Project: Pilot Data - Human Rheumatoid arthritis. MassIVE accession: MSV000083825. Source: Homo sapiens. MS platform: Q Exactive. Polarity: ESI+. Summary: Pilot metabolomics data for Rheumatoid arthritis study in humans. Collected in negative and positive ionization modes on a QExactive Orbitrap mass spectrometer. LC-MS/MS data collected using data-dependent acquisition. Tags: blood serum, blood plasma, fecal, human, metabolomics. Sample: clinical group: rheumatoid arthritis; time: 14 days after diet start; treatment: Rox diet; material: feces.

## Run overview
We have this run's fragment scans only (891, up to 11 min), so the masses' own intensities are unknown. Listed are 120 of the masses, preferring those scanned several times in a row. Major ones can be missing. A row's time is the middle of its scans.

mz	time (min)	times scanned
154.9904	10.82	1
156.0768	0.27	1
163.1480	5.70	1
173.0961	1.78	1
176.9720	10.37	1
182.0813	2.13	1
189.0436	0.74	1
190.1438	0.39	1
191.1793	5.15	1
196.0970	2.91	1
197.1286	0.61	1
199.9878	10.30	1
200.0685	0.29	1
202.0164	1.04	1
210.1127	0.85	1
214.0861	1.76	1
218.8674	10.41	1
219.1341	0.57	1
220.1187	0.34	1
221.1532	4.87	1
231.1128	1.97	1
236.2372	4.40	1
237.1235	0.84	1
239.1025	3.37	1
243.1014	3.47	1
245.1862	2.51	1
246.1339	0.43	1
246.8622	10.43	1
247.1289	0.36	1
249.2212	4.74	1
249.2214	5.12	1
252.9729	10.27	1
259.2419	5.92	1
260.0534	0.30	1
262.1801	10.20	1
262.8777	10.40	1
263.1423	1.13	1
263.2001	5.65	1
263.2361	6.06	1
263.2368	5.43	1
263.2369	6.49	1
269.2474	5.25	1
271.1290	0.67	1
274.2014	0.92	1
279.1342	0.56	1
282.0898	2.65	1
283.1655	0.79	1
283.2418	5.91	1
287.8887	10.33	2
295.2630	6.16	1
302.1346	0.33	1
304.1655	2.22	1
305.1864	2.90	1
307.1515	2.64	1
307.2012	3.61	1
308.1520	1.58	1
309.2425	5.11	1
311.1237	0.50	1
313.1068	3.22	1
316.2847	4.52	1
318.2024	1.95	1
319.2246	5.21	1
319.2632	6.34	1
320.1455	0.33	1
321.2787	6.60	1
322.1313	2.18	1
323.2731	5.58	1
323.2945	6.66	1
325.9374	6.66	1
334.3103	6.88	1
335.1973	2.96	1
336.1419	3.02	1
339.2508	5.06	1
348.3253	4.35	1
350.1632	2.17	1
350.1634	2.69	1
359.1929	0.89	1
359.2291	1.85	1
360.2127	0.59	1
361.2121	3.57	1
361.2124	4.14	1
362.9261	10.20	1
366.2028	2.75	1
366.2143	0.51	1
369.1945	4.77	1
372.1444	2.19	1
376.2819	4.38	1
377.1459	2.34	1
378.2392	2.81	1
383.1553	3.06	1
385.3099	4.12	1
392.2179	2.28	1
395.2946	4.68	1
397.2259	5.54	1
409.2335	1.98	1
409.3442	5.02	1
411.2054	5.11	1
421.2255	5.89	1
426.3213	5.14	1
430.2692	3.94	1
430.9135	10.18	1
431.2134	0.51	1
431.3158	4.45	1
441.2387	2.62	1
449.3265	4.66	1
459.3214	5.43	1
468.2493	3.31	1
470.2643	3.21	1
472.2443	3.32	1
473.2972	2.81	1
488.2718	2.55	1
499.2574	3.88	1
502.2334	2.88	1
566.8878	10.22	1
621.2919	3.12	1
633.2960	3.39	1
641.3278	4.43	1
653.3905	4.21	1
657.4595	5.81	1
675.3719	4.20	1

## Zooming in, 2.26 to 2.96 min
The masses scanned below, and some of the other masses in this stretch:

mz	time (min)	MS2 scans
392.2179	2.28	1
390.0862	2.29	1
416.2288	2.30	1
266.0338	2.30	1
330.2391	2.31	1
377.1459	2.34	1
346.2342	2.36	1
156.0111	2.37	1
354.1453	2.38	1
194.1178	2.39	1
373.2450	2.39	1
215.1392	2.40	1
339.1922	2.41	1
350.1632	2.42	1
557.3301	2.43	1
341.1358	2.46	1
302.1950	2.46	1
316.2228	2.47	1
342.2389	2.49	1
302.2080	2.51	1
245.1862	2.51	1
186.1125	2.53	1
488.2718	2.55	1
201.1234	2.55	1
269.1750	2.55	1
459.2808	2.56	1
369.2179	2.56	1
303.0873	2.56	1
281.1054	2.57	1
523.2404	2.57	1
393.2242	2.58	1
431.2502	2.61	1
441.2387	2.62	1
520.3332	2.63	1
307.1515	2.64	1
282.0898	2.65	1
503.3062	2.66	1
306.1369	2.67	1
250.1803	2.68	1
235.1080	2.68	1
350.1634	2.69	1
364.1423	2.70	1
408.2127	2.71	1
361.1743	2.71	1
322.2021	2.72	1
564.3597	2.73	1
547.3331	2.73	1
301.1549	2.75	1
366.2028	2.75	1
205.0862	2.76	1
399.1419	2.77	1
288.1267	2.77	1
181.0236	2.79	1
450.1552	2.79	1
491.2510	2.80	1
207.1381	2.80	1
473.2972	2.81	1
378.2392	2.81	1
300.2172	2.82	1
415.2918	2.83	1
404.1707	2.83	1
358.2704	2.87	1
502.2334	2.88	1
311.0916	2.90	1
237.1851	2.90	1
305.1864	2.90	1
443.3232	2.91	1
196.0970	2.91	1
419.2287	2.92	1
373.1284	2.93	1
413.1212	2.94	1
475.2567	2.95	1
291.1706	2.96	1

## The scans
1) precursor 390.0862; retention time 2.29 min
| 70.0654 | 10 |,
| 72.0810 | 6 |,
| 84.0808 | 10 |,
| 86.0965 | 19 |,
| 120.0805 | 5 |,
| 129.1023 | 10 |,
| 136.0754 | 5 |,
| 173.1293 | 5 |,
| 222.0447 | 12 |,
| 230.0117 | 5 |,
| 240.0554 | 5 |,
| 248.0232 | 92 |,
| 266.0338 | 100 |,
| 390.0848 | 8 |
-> Candidate ion formulas, none certain: C16H16N5O5S+, score 0.40. Small ions: 129.1023 C6H13N2O+, 86.0965 C5H12N+, 84.0808 C5H10N+, 72.0810 C4H10N+, 70.0654 C4H8N+.

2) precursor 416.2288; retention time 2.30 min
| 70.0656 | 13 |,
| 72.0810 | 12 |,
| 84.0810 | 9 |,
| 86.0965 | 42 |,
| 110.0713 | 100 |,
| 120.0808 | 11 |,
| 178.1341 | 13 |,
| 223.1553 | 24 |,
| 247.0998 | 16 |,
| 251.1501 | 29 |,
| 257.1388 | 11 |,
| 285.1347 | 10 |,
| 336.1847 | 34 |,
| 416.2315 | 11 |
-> Tentatively CC(C)CC(NC(=O)C(N)Cc1cnc[nH]1)C(=O)NC(Cc1ccccc1)C(=O)O or a related isomer (C21H29N5O4, [M+H]+). Confidence 0.52. Class: Polypeptides.
Peak assignments:
- 416.2315 precursor
- 285.1347 C15H17N4O2+
- 257.1388 C14H17N4O+
- 251.1501 C12H19N4O2+
- 223.1553 C11H19N4O+
- 178.1341 C10H16N3+
- 120.0808 C8H10N+
- 110.0713 C5H8N3+
- 86.0965 C5H12N+
- 84.0810 C5H10N+
- 72.0810 C4H10N+
- 70.0656 C4H8N+
Structure candidates for C21H29N5O4 [M+H]+, most likely first:
- 12% CC(C)CC(NC(=O)C(N)Cc1cnc[nH]1)C(=O)NC(Cc1ccccc1)C(=O)O
- 9% CC(C)CC(N)C(=O)NC(Cc1cnc[nH]1)C(=O)NC(Cc1ccccc1)C(=O)O
- 6% CCC(C)C(NC(=O)C(N)Cc1cnc[nH]1)C(=O)NC(Cc1ccccc1)C(=O)O
- 73% none of these

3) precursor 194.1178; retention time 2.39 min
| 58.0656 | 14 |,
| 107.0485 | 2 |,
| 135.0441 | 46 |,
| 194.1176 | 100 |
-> [M]+ of C11H16NO2; best candidate, uncertain: (4-carboxyphenyl)methyl-trimethylazanium, C[N+](C)(C)Cc1ccc(C(=O)O)cc1. Confidence 0.58.
Peak assignments:
- 194.1176 precursor
- 135.0441 C8H7O2+ loss of C3H9N
- 107.0485 C7H7O+ loss of C4H9NO
- 58.0656 C3H8N+
Structure candidates for C11H16NO2 [M]+, most likely first:
- 58% (4-carboxyphenyl)methyl-trimethylazanium, C[N+](C)(C)Cc1ccc(C(=O)O)cc1
- 6% (3-carboxyphenyl)methyl-trimethylazanium, C[N+](C)(C)Cc1cccc(C(=O)O)c1
- 36% none of these

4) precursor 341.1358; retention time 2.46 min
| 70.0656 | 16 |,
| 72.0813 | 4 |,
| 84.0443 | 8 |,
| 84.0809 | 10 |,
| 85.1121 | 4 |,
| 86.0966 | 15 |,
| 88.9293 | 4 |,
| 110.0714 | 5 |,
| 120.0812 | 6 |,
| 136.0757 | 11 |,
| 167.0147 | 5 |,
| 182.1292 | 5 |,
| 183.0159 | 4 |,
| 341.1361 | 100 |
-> Candidate ion formulas, none certain: C16H17N6O3+, score 0.14. Small ions: 136.0757 C8H10NO+, 120.0812 C8H10N+, 110.0714 C5H8N3+, 86.0966 C5H12N+, 84.0809 C5H10N+, 84.0443 C4H6NO+, 72.0813 C4H10N+, 70.0656 C4H8N+.

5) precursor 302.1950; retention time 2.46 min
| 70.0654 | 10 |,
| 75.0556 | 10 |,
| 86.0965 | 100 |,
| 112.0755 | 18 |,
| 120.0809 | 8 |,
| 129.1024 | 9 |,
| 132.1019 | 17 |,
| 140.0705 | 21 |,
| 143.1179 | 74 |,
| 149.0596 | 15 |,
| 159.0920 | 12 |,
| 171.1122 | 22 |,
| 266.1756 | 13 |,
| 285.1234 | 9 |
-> Ion C15H28NO5+, likely [M+H]+ of C15H27NO5; structure open. A better scan would help confirm this. Confidence 0.71.
Peak assignments:
- 266.1756 C15H24NO3+ loss of 2 H2O
- 149.0596 C9H9O2+
- 140.0705 C7H10NO2+
- 132.1019 C6H14NO2+
- 120.0809 C8H10N+
- 112.0755 C6H10NO+
- 86.0965 C5H12N+
- 70.0654 C4H8N+

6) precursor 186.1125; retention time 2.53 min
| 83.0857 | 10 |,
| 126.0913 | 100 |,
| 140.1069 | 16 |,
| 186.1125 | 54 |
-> Ion formula C9H16NO3+; adduct and structure open. Confidence 0.99.
Peak assignments:
- 186.1125 precursor
- 140.1069 C8H14NO+ loss of CH2O2
- 126.0913 C7H12NO+ loss of C2H4O2
- 83.0857 C6H11+

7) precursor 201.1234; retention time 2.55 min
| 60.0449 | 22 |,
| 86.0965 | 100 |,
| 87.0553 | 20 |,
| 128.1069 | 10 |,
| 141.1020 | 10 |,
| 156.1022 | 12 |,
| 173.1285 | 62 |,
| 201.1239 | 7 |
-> Ion formula C9H17N2O3+; adduct and structure open. Confidence 1.00. Class: Carboxylic acids and derivatives. Possibly formed in the source.
Peak assignments:
- 201.1239 precursor
- 173.1285 C8H17N2O2+ loss of CO
- 156.1022 C8H14NO2+ loss of CH3NO
- 141.1020 C7H13N2O+ loss of C2H4O2
- 128.1069 C7H14NO+ loss of C2H3NO2
- 87.0553 C3H7N2O+
- 86.0965 C5H12N+
- 60.0449 C2H6NO+

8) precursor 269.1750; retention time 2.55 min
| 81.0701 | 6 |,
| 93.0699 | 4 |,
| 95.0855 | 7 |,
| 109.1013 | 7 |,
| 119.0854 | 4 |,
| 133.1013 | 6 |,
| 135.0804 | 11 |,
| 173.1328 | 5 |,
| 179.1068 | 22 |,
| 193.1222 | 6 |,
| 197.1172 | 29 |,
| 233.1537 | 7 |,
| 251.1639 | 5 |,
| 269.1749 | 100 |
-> Ion C15H25O4+, likely [M+H]+ of C15H24O4; structure open. Confidence 0.85.
Peak assignments:
- 269.1749 precursor
- 251.1639 C15H23O3+ loss of H2O
- 233.1537 C15H21O2+ loss of 2 H2O
- 197.1172 C11H17O3+ loss of C4H8O
- 193.1222 C12H17O2+ loss of C3H8O2
- 179.1068 C11H15O2+ loss of C4H10O2
- 173.1328 C13H17+
- 135.0804 C9H11O+
- 133.1013 C10H13+
- 119.0854 C9H11+
- 109.1013 C8H13+
- 95.0855 C7H11+
- 93.0699 C7H9+
- 81.0701 C6H9+

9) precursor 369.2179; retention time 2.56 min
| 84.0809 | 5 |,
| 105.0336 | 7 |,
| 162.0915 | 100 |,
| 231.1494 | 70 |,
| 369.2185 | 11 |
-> Ion C22H29N2O3+, likely [M+H]+ of C22H28N2O3; structure open. Confidence 0.96.
Peak assignments:
- 369.2185 precursor
- 231.1494 C14H19N2O+
- 162.0915 C10H12NO+
- 105.0336 C7H5O+
- 84.0809 C5H10N+

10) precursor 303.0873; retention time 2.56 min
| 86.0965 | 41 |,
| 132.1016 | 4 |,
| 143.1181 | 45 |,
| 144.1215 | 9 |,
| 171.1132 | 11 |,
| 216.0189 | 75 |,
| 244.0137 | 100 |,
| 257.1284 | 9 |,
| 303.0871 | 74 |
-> Ion formula C14H17ClN2NaO2+; adduct and structure open. This ion alone may not settle the call. Confidence 0.98.
Peak assignments:
- 303.0871 precursor
- 244.0137 C11H8ClNNaO2+ loss of C3H9N
- 216.0189 C10H8ClNNaO+ loss of C4H9NO
- 171.1132 C8H15N2O2+
- 143.1181 C7H15N2O+
- 132.1016 C6H14NO2+
- 86.0965 C5H12N+

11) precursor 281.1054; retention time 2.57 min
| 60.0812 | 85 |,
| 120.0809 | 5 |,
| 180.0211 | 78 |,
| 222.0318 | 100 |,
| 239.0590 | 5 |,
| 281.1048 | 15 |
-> Ion C14H18ClN2O2+, likely [M]+ of C14H18ClN2O2; structure open. Confidence 0.83.
Peak assignments:
- 281.1048 precursor
- 239.0590 C11H12ClN2O2+ loss of C3H6
- 222.0318 C11H9ClNO2+ loss of C3H9N
- 180.0211 C9H7ClNO+
- 120.0809 C8H10N+
- 60.0812 C3H10N+
Structure candidates for C14H18ClN2O2 [M]+, most likely first:
- 7% C[N+](C)(C)C(Cc1c[nH]c2ccc(Cl)cc12)C(=O)O (in silico)
- 5% C[N+](C)(C)C(Cc1c[nH]c2c(Cl)cccc12)C(=O)O (in silico)
- 88% none of these

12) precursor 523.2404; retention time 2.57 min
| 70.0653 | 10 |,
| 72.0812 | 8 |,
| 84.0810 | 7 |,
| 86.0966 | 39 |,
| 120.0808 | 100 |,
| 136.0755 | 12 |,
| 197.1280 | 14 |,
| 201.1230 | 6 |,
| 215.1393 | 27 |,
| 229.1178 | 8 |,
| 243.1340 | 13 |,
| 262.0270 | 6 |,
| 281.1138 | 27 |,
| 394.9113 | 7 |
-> Ion C24H35N4O9+, likely [M+H]+ of C24H34N4O9; structure open. Confidence 0.96. Class: Polypeptides.
Peak assignments:
- 281.1138 C13H17N2O5+
- 243.1340 C11H19N2O4+
- 229.1178 C10H17N2O4+
- 215.1393 C10H19N2O3+
- 201.1230 C9H17N2O3+
- 197.1280 C10H17N2O2+
- 136.0755 C8H10NO+
- 120.0808 C8H10N+
- 86.0966 C5H12N+
- 84.0810 C5H10N+
- 72.0812 C4H10N+
- 70.0653 C4H8N+
Structure candidates for C24H34N4O9 [M+H]+, most likely first:
- 6% CCC(C)C(NC(=O)C(N)CCC(=O)O)C(=O)NC(Cc1ccccc1)C(=O)NC(CC(=O)O)C(=O)O (in silico)
- 6% CC(C)CC(NC(=O)C(N)CCC(=O)O)C(=O)NC(Cc1ccccc1)C(=O)NC(CC(=O)O)C(=O)O (in silico)
- 88% none of these

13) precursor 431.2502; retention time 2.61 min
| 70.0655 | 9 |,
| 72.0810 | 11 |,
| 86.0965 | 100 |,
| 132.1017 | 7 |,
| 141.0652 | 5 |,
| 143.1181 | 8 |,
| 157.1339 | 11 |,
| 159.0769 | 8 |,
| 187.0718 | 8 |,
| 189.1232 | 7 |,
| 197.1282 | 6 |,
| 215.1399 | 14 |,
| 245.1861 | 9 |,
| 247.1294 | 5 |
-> Ion C19H35N4O7+, likely [M+H]+ of C19H34N4O7; structure open. Confidence 0.91.
Peak assignments:
- 247.1294 C10H19N2O5+
- 245.1861 C12H25N2O3+
- 215.1399 C10H19N2O3+
- 197.1282 C10H17N2O2+
- 189.1232 C8H17N2O3+
- 187.0718 C7H11N2O4+
- 159.0769 C6H11N2O3+
- 157.1339 C8H17N2O+
- 143.1181 C7H15N2O+
- 141.0652 C6H9N2O2+
- 132.1017 C6H14NO2+
- 86.0965 C5H12N+
- 72.0810 C4H10N+
- 70.0655 C4H8N+

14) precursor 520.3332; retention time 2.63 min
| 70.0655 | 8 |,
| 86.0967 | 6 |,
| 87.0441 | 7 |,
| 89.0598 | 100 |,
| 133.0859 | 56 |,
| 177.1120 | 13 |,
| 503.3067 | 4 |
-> Ion formula C22H50NO12+; adduct and structure open. Confidence 0.98. Class: Organooxygen compounds.
Peak assignments:
- 503.3067 C22H47O12+ loss of NH3
- 177.1120 C8H17O4+
- 133.0859 C6H13O3+
- 89.0598 C4H9O2+
- 87.0441 C4H7O2+

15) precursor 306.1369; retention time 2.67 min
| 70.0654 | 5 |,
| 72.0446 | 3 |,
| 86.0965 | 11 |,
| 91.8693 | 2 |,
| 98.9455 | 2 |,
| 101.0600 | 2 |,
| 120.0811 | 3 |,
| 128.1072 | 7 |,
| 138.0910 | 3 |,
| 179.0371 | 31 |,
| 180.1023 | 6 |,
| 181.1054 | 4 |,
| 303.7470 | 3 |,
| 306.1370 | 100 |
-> Ion C16H21ClN3O+, likely [M+H]+ of C16H20ClN3O; structure open. Confidence 0.94. Class: Quinolines and derivatives.
Peak assignments:
- 306.1370 precursor
- 179.0371 C9H8ClN2+
- 138.0910 C8H12NO+
- 128.1072 C7H14NO+
- 120.0811 C8H10N+
- 86.0965 C5H12N+
- 72.0446 C3H6NO+
- 70.0654 C4H8N+

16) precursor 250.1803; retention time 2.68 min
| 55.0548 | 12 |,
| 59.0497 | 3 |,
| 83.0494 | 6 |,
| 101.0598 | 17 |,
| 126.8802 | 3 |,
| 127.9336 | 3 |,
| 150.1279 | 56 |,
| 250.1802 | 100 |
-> Ion formula C15H24NO2+; adduct and structure open. Possibly formed in the source. Confidence 1.00.
Peak assignments:
- 250.1802 precursor
- 150.1279 C10H16N+
- 101.0598 C5H9O2+
- 83.0494 C5H7O+
- 59.0497 C3H7O+
- 55.0548 C4H7+

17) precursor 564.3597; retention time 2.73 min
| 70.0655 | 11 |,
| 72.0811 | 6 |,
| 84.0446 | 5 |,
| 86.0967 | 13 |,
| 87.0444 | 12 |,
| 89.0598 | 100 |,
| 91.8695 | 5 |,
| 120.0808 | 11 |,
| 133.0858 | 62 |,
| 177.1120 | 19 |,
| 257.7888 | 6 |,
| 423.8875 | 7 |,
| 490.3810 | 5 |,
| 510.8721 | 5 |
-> C24H50O13, seen as [M+NH4]+; assigned to dodecaethylene glycol, OCCOCCOCCOCCOCCOCCOCCOCCOCCOCCOCCOCCO. Confidence 0.93. Class: Organooxygen compounds.
Peak assignments:
- 177.1120 C8H17O4+
- 133.0858 C6H13O3+
- 89.0598 C4H9O2+
- 87.0444 C4H7O2+
Structure candidates for C24H50O13 [M+NH4]+, most likely first:
- 93% dodecaethylene glycol, OCCOCCOCCOCCOCCOCCOCCOCCOCCOCCOCCOCCO
- 7% none of these

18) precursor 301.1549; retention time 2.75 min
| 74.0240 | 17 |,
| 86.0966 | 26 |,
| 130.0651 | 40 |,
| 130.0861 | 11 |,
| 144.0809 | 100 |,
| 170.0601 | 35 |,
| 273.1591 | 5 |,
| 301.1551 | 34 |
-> Ion formula C17H21N2O3+; adduct and structure open. Confidence 0.99.
Peak assignments:
- 301.1551 precursor
- 273.1591 C16H21N2O2+ loss of CO
- 170.0601 C11H8NO+
- 144.0809 C10H10N+
- 130.0861 C6H12NO2+
- 130.0651 C9H8N+
- 86.0966 C5H12N+
- 74.0240 C2H4NO2+

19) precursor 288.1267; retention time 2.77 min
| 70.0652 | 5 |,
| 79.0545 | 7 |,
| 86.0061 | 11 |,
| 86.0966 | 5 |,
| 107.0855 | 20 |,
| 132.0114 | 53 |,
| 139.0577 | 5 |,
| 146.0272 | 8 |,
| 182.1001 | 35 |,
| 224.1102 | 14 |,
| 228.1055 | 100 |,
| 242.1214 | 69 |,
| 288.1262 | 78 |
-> Ion C13H22NO4S+, likely [M+H]+ of C13H21NO4S; structure open. Confidence 0.88. Class: Carboxylic acids and derivatives.
Peak assignments:
- 288.1262 precursor
- 242.1214 C12H20NO2S+ loss of CH2O2
- 228.1055 C11H18NO2S+ loss of C2H4O2
- 224.1102 C12H18NOS+ loss of CH2O2 + H2O
- 182.1001 C10H16NS+
- 146.0272 C5H8NO2S+
- 139.0577 C8H11S+
- 132.0114 C4H6NO2S+
- 107.0855 C8H11+
- 86.0966 C5H12N+
- 86.0061 C3H4NS+
- 79.0545 C6H7+
- 70.0652 C4H8N+

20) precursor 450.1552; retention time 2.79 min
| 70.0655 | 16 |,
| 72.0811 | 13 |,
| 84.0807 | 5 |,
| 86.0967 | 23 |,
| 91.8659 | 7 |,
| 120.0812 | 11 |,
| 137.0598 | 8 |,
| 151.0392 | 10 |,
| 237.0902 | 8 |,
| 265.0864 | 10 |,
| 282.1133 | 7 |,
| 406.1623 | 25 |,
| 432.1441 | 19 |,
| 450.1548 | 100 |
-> Precursor loses H2O to 432.1441. Small ions: 120.0812 C8H10N+, 86.0967 C5H12N+, 84.0807 C5H10N+, 72.0811 C4H10N+, 70.0655 C4H8N+.

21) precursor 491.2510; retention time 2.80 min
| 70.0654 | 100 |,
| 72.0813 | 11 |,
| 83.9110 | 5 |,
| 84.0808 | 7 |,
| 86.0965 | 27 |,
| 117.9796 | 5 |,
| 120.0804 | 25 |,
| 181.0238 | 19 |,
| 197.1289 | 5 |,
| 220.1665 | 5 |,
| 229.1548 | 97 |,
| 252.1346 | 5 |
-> Ion formula C24H35N4O7+; adduct and structure open. Confidence 1.00.
Peak assignments:
- 252.1346 C12H18N3O3+
- 229.1548 C11H21N2O3+
- 220.1665 C9H22N3O3+
- 197.1289 C10H17N2O2+
- 181.0238 C7H5N2O4+
- 120.0804 C8H10N+
- 86.0965 C5H12N+
- 84.0808 C5H10N+
- 72.0813 C4H10N+
- 70.0654 C4H8N+

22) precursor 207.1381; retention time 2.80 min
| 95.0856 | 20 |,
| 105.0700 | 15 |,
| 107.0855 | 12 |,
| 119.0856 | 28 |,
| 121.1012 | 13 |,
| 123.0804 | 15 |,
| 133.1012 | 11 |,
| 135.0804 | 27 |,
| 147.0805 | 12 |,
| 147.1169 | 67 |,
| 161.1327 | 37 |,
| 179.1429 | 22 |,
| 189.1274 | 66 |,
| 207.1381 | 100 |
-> Ion formula C13H19O2+; adduct and structure open. Confidence 1.00.
Peak assignments:
- 207.1381 precursor
- 189.1274 C13H17O+ loss of H2O
- 179.1429 C12H19O+ loss of CO
- 161.1327 C12H17+ loss of CH2O2
- 147.1169 C11H15+ loss of C2H4O2
- 147.0805 C10H11O+ loss of C3H8O
- 135.0804 C9H11O+ loss of C4H8O
- 133.1012 C10H13+ loss of C3H6O2
- 123.0804 C8H11O+ loss of C5H8O
- 121.1012 C9H13+ loss of C4H6O2
- 119.0856 C9H11+ loss of C4H8O2
- 107.0855 C8H11+
- 105.0700 C8H9+
- 95.0856 C7H11+

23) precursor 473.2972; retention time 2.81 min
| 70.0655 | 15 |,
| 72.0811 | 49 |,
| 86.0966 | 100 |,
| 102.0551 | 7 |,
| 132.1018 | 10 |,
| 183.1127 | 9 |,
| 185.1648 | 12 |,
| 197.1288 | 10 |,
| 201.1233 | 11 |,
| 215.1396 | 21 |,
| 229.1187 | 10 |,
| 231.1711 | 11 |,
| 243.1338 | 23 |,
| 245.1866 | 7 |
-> Ion C22H41N4O7+, likely [M+H]+ of C22H40N4O7; structure open. Confidence 0.98.
Peak assignments:
- 245.1866 C12H25N2O3+
- 243.1338 C11H19N2O4+
- 231.1711 C11H23N2O3+
- 229.1187 C10H17N2O4+
- 215.1396 C10H19N2O3+
- 201.1233 C9H17N2O3+
- 197.1288 C10H17N2O2+
- 185.1648 C10H21N2O+
- 183.1127 C9H15N2O2+
- 132.1018 C6H14NO2+
- 102.0551 C4H8NO2+
- 86.0966 C5H12N+
- 72.0811 C4H10N+
- 70.0655 C4H8N+

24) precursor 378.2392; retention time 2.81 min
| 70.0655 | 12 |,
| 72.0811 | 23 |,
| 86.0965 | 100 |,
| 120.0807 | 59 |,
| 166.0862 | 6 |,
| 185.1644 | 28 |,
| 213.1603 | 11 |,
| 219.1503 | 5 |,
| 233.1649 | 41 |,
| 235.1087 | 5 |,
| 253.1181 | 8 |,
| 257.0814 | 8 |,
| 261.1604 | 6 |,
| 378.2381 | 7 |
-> Ion C20H32N3O4+, likely [M+H]+ of C20H31N3O4; structure open. Confidence 0.98.
Peak assignments:
- 378.2381 precursor
- 261.1604 C15H21N2O2+
- 253.1181 C12H17N2O4+
- 235.1087 C12H15N2O3+
- 233.1649 C14H21N2O+
- 219.1503 C13H19N2O+
- 213.1603 C11H21N2O2+
- 185.1644 C10H21N2O+
- 166.0862 C9H12NO2+
- 120.0807 C8H10N+
- 86.0965 C5H12N+
- 72.0811 C4H10N+
- 70.0655 C4H8N+
Structure candidates for C20H31N3O4 [M+H]+, most likely first:
- 23% Ile-Phe-Val, CCC(C)C(N)C(=O)NC(Cc1ccccc1)C(=O)NC(C(=O)O)C(C)C
- 5% Leu-Phe-Val, CC(C)CC(N)C(=O)NC(Cc1ccccc1)C(=O)NC(C(=O)O)C(C)C
- 4% Leu-Val-Phe, CC(C)CC(N)C(=O)NC(C(=O)NC(Cc1ccccc1)C(=O)O)C(C)C
- 68% none of these

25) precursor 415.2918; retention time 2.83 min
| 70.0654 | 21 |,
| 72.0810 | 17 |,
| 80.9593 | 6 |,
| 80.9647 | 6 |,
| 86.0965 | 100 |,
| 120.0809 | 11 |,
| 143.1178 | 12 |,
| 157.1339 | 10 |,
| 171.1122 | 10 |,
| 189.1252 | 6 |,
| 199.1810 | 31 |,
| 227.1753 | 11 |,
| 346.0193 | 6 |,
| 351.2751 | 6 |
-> Ion C20H39N4O5+, likely [M+H]+ of C20H38N4O5; structure open. Confidence 0.92.
Peak assignments:
- 351.2751 C19H35N4O2+ loss of CH2O2 + H2O
- 227.1753 C12H23N2O2+
- 199.1810 C11H23N2O+
- 171.1122 C8H15N2O2+
- 157.1339 C8H17N2O+
- 143.1178 C7H15N2O+
- 120.0809 C8H10N+
- 86.0965 C5H12N+
- 72.0810 C4H10N+
- 70.0654 C4H8N+

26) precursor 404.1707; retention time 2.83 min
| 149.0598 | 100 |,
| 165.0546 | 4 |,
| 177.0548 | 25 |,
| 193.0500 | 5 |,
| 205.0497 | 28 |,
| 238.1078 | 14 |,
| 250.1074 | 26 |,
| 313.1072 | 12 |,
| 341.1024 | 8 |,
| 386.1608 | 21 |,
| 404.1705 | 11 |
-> Ion formula C21H26NO7+; adduct and structure open. Confidence 0.99.
Peak assignments:
- 404.1705 precursor
- 386.1608 C21H24NO6+ loss of H2O
- 341.1024 C19H17O6+
- 313.1072 C18H17O5+ loss of C3H9NO2
- 250.1074 C13H16NO4+
- 238.1078 C12H16NO4+
- 205.0497 C11H9O4+
- 193.0500 C10H9O4+
- 177.0548 C10H9O3+
- 165.0546 C9H9O3+
- 149.0598 C9H9O2+

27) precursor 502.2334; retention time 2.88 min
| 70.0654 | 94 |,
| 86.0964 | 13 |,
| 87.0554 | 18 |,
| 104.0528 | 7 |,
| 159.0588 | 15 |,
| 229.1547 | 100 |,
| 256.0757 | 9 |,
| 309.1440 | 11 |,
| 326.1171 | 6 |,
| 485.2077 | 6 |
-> Ion C21H36N5O7S+, likely [M+H]+ of C21H35N5O7S; structure open. Confidence 0.91. Class: Polypeptides.
Peak assignments:
- 485.2077 C21H33N4O7S+ loss of NH3
- 326.1171 C14H20N3O4S+
- 309.1440 C15H21N2O5+
- 229.1547 C11H21N2O3+
- 159.0588 C6H11N2OS+
- 104.0528 C4H10NS+
- 87.0554 C3H7N2O+
- 86.0964 C5H12N+
- 70.0654 C4H8N+

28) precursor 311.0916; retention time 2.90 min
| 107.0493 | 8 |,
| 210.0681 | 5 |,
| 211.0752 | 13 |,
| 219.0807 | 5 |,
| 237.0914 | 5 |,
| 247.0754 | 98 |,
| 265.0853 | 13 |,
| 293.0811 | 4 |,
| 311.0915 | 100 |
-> Ion C18H15O5+, likely [M+H]+ of C18H14O5; structure open. Confidence 0.96.
Peak assignments:
- 311.0915 precursor
- 293.0811 C18H13O4+ loss of H2O
- 265.0853 C17H13O3+ loss of CH2O2
- 247.0754 C17H11O2+ loss of CH2O2 + H2O
- 237.0914 C16H13O2+ loss of C2H2O3
- 219.0807 C16H11O+ loss of C2H4O4
- 211.0752 C14H11O2+
- 107.0493 C7H7O+

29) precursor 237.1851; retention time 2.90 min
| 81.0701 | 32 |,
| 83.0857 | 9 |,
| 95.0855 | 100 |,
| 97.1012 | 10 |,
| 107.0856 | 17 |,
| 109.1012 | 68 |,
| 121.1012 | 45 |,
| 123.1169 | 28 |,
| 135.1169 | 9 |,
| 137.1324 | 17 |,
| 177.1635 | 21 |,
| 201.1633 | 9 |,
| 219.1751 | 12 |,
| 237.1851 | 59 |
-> Ion formula C15H25O2+; adduct and structure open. Confidence 1.00.
Peak assignments:
- 237.1851 precursor
- 219.1751 C15H23O+ loss of H2O
- 201.1633 C15H21+ loss of 2 H2O
- 177.1635 C13H21+ loss of C2H4O2
- 137.1324 C10H17+
- 135.1169 C10H15+
- 123.1169 C9H15+
- 121.1012 C9H13+
- 109.1012 C8H13+
- 107.0856 C8H11+
- 97.1012 C7H13+
- 95.0855 C7H11+
- 83.0857 C6H11+
- 81.0701 C6H9+

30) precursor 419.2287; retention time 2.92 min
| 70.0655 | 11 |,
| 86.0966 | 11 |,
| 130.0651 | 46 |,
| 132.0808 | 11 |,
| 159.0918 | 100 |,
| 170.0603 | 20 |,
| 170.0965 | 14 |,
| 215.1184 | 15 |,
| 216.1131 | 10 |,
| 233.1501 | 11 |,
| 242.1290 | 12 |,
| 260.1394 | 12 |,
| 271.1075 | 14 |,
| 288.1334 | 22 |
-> Tentatively CC(C)CC(NC(=O)C(NC(=O)C(N)Cc1c[nH]c2ccccc12)C(C)O)C(=O)O or a related isomer (C21H30N4O5, [M+H]+). Confidence 0.52.
Peak assignments:
- 288.1334 C15H18N3O3+
- 271.1075 C15H15N2O3+
- 260.1394 C14H18N3O2+
- 242.1290 C14H16N3O+
- 233.1501 C10H21N2O4+
- 216.1131 C12H14N3O+
- 215.1184 C13H15N2O+
- 170.0965 C12H12N+
- 170.0603 C11H8NO+
- 159.0918 C10H11N2+
- 132.0808 C9H10N+
- 130.0651 C9H8N+
- 86.0966 C5H12N+
- 70.0655 C4H8N+
Structure candidates for C21H30N4O5 [M+H]+, most likely first:
- 36% CC(C)CC(NC(=O)C(NC(=O)C(N)Cc1c[nH]c2ccccc12)C(C)O)C(=O)O
- 7% CCC(C)C(NC(=O)C(NC(=O)C(N)Cc1c[nH]c2ccccc12)C(C)O)C(=O)O
- 57% none of these

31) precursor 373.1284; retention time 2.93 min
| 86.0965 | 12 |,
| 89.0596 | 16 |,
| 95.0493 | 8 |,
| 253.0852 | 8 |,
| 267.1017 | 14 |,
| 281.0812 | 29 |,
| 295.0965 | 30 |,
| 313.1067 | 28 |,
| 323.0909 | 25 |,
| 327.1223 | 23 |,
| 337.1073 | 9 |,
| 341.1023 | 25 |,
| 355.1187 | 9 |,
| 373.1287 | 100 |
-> Precursor loses H2O to 355.1187, CH4O to 341.1023, CH2O2 to 327.1223, C2H4O2 to 313.1067. Small ions: 95.0493 C6H7O+, 89.0596 C4H9O2+, 86.0965 C5H12N+.

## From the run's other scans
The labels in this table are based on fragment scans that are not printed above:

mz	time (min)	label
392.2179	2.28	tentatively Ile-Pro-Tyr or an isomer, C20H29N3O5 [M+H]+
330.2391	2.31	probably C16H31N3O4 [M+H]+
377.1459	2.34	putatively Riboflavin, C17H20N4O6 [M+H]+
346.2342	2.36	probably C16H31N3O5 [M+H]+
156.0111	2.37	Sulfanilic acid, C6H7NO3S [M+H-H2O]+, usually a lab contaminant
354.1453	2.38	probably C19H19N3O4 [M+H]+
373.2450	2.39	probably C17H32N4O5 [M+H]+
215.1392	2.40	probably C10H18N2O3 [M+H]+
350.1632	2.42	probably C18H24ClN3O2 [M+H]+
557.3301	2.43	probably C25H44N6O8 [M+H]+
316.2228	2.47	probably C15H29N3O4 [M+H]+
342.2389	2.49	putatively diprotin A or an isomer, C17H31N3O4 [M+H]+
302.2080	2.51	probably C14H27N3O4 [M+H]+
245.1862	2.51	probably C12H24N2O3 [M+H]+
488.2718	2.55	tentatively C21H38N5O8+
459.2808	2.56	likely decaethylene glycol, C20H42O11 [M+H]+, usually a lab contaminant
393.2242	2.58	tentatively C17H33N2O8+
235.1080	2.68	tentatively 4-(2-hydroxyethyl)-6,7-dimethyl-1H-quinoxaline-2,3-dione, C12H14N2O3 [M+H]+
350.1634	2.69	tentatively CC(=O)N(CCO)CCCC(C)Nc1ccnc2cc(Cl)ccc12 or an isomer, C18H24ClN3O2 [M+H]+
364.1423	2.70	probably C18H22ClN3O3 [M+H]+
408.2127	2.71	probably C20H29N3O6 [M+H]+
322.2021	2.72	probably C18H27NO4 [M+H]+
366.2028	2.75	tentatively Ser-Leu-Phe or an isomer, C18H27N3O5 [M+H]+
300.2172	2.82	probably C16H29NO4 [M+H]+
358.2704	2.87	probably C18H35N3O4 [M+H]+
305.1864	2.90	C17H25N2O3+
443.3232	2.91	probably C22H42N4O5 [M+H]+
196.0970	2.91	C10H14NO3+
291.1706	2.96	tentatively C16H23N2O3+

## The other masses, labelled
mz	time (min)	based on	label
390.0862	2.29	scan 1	not assigned
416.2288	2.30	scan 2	tentatively CC(C)CC(NC(=O)C(N)Cc1cnc[nH]1)C(=O)NC(Cc1ccccc1)C(=O)O or an isomer, C21H29N5O4 [M+H]+
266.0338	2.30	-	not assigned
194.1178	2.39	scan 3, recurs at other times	tentatively (4-carboxyphenyl)methyl-trimethylazanium, C11H16NO2 [M]+, usually a lab contaminant (perhaps background, or a peak's tail)
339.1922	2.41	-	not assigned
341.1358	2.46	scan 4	not assigned
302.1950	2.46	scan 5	probably C15H27NO5 [M+H]+
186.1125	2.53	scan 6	C9H16NO3+
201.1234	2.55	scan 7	C9H17N2O3+
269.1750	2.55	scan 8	probably C15H24O4 [M+H]+
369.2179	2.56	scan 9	probably C22H28N2O3 [M+H]+
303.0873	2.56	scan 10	probably C14H17ClN2NaO2+
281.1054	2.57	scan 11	probably C14H18ClN2O2 [M]+
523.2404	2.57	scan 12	probably C24H34N4O9 [M+H]+
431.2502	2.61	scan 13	probably C19H34N4O7 [M+H]+
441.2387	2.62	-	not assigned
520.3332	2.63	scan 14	C22H50NO12+
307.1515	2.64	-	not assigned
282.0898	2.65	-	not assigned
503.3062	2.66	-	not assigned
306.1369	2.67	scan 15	probably C16H20ClN3O [M+H]+
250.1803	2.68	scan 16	C15H24NO2+
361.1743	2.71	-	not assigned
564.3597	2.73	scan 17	dodecaethylene glycol, C24H50O13 [M+NH4]+, usually a lab contaminant
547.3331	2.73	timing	probably [M+H]+ of the molecule that gives 564.3597 (dodecaethylene glycol), usually a lab contaminant
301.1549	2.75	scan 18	C17H21N2O3+
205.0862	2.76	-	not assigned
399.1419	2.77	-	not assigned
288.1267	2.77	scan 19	probably C13H21NO4S [M+H]+
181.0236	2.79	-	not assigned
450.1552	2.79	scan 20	not assigned
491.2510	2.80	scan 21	C24H35N4O7+
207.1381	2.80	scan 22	C13H19O2+
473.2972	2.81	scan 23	probably C22H40N4O7 [M+H]+
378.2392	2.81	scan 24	probably C20H31N3O4 [M+H]+
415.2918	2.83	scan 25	probably C20H38N4O5 [M+H]+
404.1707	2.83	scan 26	C21H26NO7+
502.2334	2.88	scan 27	probably C21H35N5O7S [M+H]+
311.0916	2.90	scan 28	probably C18H14O5 [M+H]+
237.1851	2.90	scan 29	C15H25O2+
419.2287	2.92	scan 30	tentatively CC(C)CC(NC(=O)C(NC(=O)C(N)Cc1c[nH]c2ccccc12)C(C)O)C(=O)O or an isomer, C21H30N4O5 [M+H]+
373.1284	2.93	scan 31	not assigned
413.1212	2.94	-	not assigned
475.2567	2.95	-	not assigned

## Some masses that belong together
- At 2.73 min, 2 masses probably come from one molecule, dodecaethylene glycol (C24H50O13), usually a lab contaminant: 564.3597 [M+NH4]+ and 547.3331 [M+H]+.